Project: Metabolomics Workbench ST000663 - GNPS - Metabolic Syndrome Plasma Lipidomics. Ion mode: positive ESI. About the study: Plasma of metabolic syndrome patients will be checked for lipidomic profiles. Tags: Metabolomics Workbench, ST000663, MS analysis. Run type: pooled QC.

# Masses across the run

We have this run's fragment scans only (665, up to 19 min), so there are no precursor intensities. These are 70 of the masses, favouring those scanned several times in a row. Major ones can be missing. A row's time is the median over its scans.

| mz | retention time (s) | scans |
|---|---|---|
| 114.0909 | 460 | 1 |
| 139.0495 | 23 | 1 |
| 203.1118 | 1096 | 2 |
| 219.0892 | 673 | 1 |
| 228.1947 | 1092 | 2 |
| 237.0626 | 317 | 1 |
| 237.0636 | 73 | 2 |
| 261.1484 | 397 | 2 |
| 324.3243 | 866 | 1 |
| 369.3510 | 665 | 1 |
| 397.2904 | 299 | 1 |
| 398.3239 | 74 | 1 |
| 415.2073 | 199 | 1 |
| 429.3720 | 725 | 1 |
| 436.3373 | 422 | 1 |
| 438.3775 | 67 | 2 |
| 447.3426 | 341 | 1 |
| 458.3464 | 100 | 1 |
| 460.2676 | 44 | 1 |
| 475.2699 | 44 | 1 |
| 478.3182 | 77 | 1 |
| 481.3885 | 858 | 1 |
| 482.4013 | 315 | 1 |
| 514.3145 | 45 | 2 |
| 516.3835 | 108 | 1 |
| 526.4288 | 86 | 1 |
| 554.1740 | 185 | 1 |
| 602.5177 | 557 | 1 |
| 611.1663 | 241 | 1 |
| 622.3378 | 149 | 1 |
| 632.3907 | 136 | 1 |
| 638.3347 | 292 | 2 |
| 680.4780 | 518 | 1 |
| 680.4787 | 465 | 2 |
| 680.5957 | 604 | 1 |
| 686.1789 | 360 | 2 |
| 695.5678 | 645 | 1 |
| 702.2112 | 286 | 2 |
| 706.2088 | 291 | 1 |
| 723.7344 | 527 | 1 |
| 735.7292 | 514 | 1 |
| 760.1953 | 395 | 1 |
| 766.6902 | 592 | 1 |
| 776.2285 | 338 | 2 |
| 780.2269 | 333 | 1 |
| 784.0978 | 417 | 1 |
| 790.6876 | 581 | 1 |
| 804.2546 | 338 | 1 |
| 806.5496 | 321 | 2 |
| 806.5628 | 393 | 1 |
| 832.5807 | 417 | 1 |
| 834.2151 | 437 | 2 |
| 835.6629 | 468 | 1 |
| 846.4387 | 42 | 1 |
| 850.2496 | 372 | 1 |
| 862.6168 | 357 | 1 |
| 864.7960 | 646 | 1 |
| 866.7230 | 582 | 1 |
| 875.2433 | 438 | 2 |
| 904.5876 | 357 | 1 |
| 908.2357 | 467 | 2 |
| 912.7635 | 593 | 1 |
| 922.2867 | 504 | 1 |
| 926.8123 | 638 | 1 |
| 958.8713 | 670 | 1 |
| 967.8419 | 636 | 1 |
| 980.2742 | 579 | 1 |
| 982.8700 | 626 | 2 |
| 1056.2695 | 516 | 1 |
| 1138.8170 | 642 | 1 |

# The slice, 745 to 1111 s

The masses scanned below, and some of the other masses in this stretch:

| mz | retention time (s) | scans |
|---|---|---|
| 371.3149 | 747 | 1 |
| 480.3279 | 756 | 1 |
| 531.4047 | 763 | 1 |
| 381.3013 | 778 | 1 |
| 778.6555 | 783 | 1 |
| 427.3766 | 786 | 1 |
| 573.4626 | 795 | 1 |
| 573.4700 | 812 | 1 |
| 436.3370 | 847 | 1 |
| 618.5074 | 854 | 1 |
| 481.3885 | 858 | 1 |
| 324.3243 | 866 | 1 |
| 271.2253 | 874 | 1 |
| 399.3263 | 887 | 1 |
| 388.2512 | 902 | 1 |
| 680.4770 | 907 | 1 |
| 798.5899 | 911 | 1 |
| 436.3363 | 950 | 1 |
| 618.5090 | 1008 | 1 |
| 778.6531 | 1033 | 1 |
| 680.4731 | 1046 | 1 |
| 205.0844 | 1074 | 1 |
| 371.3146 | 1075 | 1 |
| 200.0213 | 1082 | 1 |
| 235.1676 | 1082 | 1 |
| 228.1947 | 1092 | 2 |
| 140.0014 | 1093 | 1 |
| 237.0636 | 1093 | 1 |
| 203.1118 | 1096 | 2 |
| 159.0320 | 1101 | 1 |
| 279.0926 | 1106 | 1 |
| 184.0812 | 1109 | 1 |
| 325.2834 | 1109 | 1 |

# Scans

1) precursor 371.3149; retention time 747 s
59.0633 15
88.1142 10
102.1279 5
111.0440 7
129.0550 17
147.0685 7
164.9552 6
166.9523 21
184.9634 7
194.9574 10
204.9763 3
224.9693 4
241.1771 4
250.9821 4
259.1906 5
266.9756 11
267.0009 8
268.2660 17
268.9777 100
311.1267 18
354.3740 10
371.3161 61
Small ions: 129.0550 C6H9O3+, 102.1279 C6H16N+. No formula scored well. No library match.

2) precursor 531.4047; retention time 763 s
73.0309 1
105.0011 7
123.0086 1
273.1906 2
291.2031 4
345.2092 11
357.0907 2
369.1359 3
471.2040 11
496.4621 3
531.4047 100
Likely CCCCCCCCCCCCOC(=O)CCSCCC(=O)OCCCCCCC(O)CCCCC or a close isomer (C30H58O5S, [M+H]+).

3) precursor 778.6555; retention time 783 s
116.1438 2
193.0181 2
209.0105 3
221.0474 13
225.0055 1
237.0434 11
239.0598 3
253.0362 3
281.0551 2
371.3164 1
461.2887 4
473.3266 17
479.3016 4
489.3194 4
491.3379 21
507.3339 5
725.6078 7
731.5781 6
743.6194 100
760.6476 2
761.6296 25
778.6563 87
Mass differences fit NH3 to 761.6296, H2O + NH3 to 743.6194. No formula scored well. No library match.

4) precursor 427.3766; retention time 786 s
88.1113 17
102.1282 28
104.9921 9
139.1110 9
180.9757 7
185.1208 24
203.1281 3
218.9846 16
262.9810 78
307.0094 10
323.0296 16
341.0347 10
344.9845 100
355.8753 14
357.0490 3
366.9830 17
Small ions: 102.1282 C6H16N+, 88.1113 C5H14N+. No formula scored well. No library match.

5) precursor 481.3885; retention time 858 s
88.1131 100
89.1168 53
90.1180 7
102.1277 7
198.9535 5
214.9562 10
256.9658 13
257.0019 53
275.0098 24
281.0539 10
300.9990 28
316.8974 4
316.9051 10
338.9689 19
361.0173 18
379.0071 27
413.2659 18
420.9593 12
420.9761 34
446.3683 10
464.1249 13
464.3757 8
Small ions: 102.1277 C6H16N+, 88.1131 C5H14N+. No formula scored well. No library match.

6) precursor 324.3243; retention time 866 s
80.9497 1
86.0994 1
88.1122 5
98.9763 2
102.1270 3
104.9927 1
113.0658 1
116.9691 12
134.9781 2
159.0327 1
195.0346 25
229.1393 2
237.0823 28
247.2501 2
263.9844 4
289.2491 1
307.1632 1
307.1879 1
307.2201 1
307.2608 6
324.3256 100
Small ions: 102.1270 C6H16N+, 88.1122 C5H14N+. No formula scored well. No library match.

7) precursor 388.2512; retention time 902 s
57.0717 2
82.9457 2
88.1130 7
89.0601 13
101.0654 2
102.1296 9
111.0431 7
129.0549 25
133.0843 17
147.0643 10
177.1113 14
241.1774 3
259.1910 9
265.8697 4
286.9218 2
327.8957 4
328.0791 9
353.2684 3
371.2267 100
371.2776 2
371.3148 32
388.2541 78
Best ion formula, uncertain: C16H38NO9+. This spectrum alone may not be enough to confirm it. (p = 0.58).
Possible structures for C16H34O9 [M+NH4]+ (probability): Octaethylene glycol, OCCOCCOCCOCCOCCOCCOCCOCCO 29%; not listed 71%
Peaks: m/z 388.2541 C16H38NO9+ precursor; m/z 371.2267 C16H35O9+ (loss of NH3); m/z 259.1910 C14H27O4+; m/z 177.1113 C8H17O4+; m/z 147.0643 C6H11O4+; m/z 129.0549 C6H9O3+; m/z 111.0431 C6H7O2+; m/z 89.0601 C4H9O2+

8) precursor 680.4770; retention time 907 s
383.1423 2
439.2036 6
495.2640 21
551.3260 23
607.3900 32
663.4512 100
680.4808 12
Likely Tris(2,4-di-tert-butylphenyl)phosphate, CC(C)(C)c1ccc(OP(=O)(Oc2ccc(C(C)(C)C)cc2C(C)(C)C)Oc2ccc(C(C)(C)C)cc2C(C)(C)C)c(C(C)(C)C)c1 or a close isomer (C42H63O4P, [M+NH4]+). (p = 0.78).
Possible structures for C42H63O4P [M+NH4]+ (probability): Tris(2,4-di-tert-butylphenyl)phosphate, CC(C)(C)c1ccc(OP(=O)(Oc2ccc(C(C)(C)C)cc2C(C)(C)C)Oc2ccc(C(C)(C)C)cc2C(C)(C)C)c(C(C)(C)C)c1 36%; tris(3,5-ditert-butylphenyl) phosphate, CC(C)(C)c1cc(OP(=O)(Oc2cc(C(C)(C)C)cc(C(C)(C)C)c2)Oc2cc(C(C)(C)C)cc(C(C)(C)C)c2)cc(C(C)(C)C)c1 4%; not listed 60%
Peaks: m/z 680.4808 C42H67NO4P+ precursor; m/z 663.4512 C42H64O4P+ (loss of NH3); m/z 607.3900 C38H56O4P+ (loss of C4H11N); m/z 551.3260 C34H48O4P+; m/z 495.2640 C30H40O4P+; m/z 439.2036 C26H32O4P+

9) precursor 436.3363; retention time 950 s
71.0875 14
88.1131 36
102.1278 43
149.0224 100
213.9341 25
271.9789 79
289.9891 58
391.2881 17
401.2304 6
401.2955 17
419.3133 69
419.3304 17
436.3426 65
Mass differences fit NH3 to 419.3133. Small ions: 102.1278 C6H16N+, 88.1131 C5H14N+. No formula scored well. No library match.

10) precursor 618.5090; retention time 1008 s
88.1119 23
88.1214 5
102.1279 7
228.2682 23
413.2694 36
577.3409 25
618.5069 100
Small ions: 102.1279 C6H16N+, 88.1119 C5H14N+. No formula scored well. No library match.

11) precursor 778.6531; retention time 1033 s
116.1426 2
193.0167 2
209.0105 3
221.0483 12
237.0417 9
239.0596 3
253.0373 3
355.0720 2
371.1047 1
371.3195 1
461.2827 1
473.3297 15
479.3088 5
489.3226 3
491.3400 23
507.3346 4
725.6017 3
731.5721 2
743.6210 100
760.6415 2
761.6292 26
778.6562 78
Mass differences fit NH3 to 761.6292, H2O + NH3 to 743.6210. No formula scored well. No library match.

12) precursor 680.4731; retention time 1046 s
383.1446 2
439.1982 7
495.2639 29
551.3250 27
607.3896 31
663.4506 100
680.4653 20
Likely Tris(2,4-di-tert-butylphenyl)phosphate, CC(C)(C)c1ccc(OP(=O)(Oc2ccc(C(C)(C)C)cc2C(C)(C)C)Oc2ccc(C(C)(C)C)cc2C(C)(C)C)c(C(C)(C)C)c1 or a close isomer (C42H63O4P, [M+NH4]+). (p = 0.78).
Possible structures for C42H63O4P [M+NH4]+ (probability): Tris(2,4-di-tert-butylphenyl)phosphate, CC(C)(C)c1ccc(OP(=O)(Oc2ccc(C(C)(C)C)cc2C(C)(C)C)Oc2ccc(C(C)(C)C)cc2C(C)(C)C)c(C(C)(C)C)c1 36%; tris(3,5-ditert-butylphenyl) phosphate, CC(C)(C)c1cc(OP(=O)(Oc2cc(C(C)(C)C)cc(C(C)(C)C)c2)Oc2cc(C(C)(C)C)cc(C(C)(C)C)c2)cc(C(C)(C)C)c1 4%; not listed 60%
Peaks: m/z 663.4506 C42H64O4P+ (loss of NH3); m/z 607.3896 C38H56O4P+ (loss of C4H11N); m/z 551.3250 C34H48O4P+; m/z 495.2639 C30H40O4P+

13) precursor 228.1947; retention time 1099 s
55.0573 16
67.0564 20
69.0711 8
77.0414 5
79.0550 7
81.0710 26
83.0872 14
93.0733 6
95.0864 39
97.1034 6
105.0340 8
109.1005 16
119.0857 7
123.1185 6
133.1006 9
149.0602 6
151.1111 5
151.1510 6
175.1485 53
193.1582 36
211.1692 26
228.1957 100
Ion formula C13H26NO2+; adduct and structure open. (p = 1.00).
Peaks: m/z 228.1957 C13H26NO2+ precursor; m/z 211.1692 C13H23O2+ (loss of NH3); m/z 193.1582 C13H21O+ (loss of H2O + NH3); m/z 175.1485 C13H19+ (loss of 2 H2O + NH3); m/z 151.1111 C10H15O+; m/z 133.1006 C10H13+; m/z 119.0857 C9H11+; m/z 109.1005 C8H13+; m/z 95.0864 C7H11+; m/z 79.0550 C6H7+

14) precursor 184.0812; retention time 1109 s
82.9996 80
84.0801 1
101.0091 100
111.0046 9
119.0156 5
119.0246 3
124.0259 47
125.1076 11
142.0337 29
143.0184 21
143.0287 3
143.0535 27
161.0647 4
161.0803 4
No formula scored well. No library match.

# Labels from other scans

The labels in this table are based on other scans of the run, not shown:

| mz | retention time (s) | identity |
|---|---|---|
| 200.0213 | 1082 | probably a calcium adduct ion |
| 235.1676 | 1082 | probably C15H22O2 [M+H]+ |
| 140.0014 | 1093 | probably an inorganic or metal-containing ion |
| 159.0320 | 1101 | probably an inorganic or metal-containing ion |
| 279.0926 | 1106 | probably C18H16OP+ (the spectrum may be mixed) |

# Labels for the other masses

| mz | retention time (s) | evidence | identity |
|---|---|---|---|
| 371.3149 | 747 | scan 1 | not assigned |
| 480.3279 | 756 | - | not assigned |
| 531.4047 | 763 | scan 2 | likely CCCCCCCCCCCCOC(=O)CCSCCC(=O)OCCCCCCC(O)CCCCC or an isomer, C30H58O5S [M+H]+, usually a lab contaminant |
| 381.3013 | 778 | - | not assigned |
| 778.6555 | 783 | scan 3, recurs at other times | not assigned (perhaps background, or a peak's tail) |
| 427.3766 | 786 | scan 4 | not assigned |
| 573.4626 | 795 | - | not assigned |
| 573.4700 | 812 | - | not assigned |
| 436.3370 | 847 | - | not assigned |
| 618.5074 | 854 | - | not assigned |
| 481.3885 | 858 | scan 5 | not assigned |
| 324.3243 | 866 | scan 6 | not assigned |
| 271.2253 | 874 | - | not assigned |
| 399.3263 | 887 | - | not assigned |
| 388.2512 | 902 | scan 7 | tentatively C16H38NO9+ |
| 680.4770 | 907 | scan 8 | likely Tris(2,4-di-tert-butylphenyl)phosphate or an isomer, C42H63O4P [M+NH4]+, usually a lab contaminant |
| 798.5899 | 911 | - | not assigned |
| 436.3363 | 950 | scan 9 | not assigned |
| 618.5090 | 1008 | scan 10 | not assigned |
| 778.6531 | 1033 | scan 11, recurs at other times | not assigned (perhaps background, or a peak's tail) |
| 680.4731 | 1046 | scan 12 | likely Tris(2,4-di-tert-butylphenyl)phosphate or an isomer, C42H63O4P [M+NH4]+, usually a lab contaminant |
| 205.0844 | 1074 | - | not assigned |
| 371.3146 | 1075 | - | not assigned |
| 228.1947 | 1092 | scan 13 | C13H26NO2+ |
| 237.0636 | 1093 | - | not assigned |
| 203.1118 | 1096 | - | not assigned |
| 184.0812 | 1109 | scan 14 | not assigned |
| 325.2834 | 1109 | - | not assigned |